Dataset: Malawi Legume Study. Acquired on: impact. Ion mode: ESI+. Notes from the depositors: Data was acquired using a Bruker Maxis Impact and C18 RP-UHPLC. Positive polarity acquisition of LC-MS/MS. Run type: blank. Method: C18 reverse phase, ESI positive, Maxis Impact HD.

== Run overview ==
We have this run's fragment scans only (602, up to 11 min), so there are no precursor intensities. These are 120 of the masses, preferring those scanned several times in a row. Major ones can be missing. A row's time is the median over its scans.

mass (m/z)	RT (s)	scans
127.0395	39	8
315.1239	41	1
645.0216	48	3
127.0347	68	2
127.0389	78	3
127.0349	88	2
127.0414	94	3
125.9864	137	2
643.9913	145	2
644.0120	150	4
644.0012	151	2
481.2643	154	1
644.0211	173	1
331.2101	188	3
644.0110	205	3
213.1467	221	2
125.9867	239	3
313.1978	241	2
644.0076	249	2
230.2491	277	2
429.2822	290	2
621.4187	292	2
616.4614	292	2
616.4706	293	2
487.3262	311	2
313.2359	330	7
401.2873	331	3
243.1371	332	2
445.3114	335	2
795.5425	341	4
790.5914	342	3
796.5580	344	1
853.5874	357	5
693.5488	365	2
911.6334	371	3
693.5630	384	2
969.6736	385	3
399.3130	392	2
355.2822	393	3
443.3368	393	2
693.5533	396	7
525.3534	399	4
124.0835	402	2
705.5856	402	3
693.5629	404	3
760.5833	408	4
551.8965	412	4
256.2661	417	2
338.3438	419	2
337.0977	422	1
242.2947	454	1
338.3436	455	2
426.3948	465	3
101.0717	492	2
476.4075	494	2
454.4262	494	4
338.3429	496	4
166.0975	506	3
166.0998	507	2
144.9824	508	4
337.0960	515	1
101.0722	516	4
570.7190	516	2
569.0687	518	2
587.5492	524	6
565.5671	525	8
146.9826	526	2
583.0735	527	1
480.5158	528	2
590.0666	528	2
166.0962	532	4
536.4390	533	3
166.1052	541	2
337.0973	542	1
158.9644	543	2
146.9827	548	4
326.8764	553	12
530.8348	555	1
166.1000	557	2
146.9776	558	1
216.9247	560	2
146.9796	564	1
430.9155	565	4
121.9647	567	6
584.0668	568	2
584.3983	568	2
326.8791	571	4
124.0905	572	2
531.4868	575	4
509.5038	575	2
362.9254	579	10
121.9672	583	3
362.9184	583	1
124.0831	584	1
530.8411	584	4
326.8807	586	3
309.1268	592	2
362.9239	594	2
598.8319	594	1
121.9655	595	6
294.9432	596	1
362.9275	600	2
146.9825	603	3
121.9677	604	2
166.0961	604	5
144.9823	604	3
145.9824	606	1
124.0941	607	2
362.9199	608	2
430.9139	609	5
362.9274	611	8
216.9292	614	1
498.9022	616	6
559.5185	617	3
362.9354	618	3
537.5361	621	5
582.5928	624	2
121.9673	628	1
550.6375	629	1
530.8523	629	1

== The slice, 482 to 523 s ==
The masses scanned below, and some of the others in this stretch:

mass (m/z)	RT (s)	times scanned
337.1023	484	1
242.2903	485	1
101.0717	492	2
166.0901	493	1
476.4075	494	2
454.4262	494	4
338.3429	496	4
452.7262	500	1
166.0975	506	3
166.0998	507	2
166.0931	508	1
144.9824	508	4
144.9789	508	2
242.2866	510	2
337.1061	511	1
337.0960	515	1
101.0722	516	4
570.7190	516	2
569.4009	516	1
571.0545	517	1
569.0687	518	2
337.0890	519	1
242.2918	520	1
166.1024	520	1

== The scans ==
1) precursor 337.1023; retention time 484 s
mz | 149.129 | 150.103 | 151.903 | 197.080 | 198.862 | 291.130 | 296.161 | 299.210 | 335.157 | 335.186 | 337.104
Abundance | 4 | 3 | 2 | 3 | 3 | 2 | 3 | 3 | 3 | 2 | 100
Best ion formula, uncertain: C18H18NaO5+. This scan alone may not settle the call.

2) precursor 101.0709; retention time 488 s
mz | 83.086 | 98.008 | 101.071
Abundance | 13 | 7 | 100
Best ion formula, uncertain: C4H9N2O+. This scan alone may not settle the call.

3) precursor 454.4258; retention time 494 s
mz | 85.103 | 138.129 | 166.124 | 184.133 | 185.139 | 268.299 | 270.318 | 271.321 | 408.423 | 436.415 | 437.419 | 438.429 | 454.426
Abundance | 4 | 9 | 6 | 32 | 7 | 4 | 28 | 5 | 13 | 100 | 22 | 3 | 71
Tentatively 10-(octadecylamino)-10-oxodecanoic acid, CCCCCCCCCCCCCCCCCCNC(=O)CCCCCCCCC(=O)O or a related isomer (C28H55NO3, [M+H]+). Class: Fatty Acyls.
Peak formulas, by exact mass:
  166.124: C10H16NO+
  184.133: C10H18NO2+
  268.299: C18H38N+
  408.423: C27H54NO+ (loss of CH2O2)
  436.415: C28H54NO2+ (loss of H2O)
  454.426: C28H56NO3+ (precursor)

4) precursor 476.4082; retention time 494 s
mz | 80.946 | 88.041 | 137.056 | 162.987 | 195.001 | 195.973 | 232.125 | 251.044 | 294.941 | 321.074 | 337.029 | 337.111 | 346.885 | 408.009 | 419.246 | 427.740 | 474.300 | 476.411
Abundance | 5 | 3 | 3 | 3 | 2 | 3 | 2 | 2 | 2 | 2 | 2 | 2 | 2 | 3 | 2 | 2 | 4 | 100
Comes out with scan 3, and the two masses fit one molecule, C28H55NO3, as [M+H]+ there and [M+Na]+ here. So this ion is probably C28H55NNaO3+.

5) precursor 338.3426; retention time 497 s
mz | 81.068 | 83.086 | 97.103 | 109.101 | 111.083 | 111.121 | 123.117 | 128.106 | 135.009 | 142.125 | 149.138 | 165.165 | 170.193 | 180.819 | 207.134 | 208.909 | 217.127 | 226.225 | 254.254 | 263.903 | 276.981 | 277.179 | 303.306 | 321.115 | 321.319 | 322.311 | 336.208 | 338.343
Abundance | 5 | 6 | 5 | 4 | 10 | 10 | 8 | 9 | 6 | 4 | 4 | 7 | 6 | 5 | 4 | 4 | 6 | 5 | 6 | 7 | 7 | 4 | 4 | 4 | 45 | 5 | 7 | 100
Best ion formula, uncertain: C22H44NO+.

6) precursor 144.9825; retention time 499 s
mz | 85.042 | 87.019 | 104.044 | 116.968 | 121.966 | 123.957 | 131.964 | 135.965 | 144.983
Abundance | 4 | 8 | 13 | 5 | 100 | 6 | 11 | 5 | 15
Best ion formula, uncertain: C5H2N2NaS+. This scan alone may not settle the call. Some main peaks are unassigned, so the spectrum may be mixed.

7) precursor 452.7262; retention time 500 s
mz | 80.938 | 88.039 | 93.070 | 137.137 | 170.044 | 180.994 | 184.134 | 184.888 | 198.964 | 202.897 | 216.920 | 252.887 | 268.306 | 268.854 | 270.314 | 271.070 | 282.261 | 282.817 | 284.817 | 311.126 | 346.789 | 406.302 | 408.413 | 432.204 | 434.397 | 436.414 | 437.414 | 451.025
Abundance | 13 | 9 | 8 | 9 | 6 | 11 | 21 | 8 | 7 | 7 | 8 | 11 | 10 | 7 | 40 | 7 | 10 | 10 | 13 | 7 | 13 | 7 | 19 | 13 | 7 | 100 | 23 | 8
No confident formula. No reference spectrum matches.

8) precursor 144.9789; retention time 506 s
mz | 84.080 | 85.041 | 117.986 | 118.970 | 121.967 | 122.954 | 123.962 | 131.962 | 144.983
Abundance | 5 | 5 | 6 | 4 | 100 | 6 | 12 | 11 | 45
Reads as inorganic or metal-containing ion. This scan alone may not settle the call.

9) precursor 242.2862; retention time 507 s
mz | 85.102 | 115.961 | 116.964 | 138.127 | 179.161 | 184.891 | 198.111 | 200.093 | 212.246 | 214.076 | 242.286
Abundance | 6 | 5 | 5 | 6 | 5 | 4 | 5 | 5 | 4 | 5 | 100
Best ion formula, uncertain: C16H36N+. This scan alone may not settle the call.

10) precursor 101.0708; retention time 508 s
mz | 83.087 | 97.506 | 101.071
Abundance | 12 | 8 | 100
Best ion formula, uncertain: C4H9N2O+. This scan alone may not settle the call.

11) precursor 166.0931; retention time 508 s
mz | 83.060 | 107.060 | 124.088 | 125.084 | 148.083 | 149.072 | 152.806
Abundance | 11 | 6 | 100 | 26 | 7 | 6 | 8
No confident formula. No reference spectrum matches.

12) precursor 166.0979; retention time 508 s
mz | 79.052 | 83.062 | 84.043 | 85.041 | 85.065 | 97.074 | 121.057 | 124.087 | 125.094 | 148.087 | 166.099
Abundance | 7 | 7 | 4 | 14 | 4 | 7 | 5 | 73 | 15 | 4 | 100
Neutral losses: C2H2O to 124.087. Formula candidates: C8H12N3O+, score 0.82. The first would be C8H11N3O as [M+H]+. Assuming C8H12N3O+: fragments: 148.087 C8H10N3+, 124.087 C6H10N3+, 85.065 C5H9O+, 84.043 C4H6NO+. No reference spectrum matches.

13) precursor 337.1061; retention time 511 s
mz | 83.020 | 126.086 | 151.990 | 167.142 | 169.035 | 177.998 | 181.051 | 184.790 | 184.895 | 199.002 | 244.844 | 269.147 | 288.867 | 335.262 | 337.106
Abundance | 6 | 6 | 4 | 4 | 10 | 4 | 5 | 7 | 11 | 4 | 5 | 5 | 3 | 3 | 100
Best ion formula, uncertain: C18H18NaO5+. This scan alone may not settle the call.

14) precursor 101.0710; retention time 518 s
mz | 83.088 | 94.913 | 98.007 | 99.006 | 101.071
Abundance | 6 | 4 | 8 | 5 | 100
Best ion formula, uncertain: C4H9N2O+. This scan alone may not settle the call.

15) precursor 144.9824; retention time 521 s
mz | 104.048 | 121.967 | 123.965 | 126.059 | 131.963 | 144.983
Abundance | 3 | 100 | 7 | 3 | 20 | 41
Reads as inorganic or metal-containing ion.

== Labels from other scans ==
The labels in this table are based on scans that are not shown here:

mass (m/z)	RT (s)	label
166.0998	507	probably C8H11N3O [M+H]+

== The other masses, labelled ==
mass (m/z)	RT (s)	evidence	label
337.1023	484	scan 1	tentatively C18H18NaO5+
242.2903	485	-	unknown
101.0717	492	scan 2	tentatively C4H9N2O+
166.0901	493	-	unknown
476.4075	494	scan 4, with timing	probably [M+Na]+ of the molecule that gives 454.4262 (tentatively 10-(octadecylamino)-10-oxodecanoic acid or an isomer), usually a lab contaminant
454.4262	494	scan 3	tentatively 10-(octadecylamino)-10-oxodecanoic acid or an isomer, C28H55NO3 [M+H]+, usually a lab contaminant
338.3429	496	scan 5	tentatively C22H44NO+
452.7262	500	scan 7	unknown
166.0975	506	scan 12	unknown
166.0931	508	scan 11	unknown
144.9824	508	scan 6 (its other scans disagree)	tentatively C5H2N2NaS+ (the spectrum may be mixed)
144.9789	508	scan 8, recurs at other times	probably an inorganic or metal-containing ion (perhaps background, or a peak's tail)
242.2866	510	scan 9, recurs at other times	tentatively C16H36N+ (perhaps background, or a peak's tail)
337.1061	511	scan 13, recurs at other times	tentatively C18H18NaO5+ (perhaps background, or a peak's tail)
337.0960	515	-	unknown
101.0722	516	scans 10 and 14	tentatively C4H9N2O+
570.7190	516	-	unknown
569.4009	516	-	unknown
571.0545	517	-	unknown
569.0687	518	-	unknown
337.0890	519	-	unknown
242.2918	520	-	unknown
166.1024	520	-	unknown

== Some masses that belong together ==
- At 494 s, 2 masses probably come from one molecule, tentatively 10-(octadecylamino)-10-oxodecanoic acid or an isomer (C28H55NO3), usually a lab contaminant: 454.4262 [M+H]+ and 476.4075 [M+Na]+.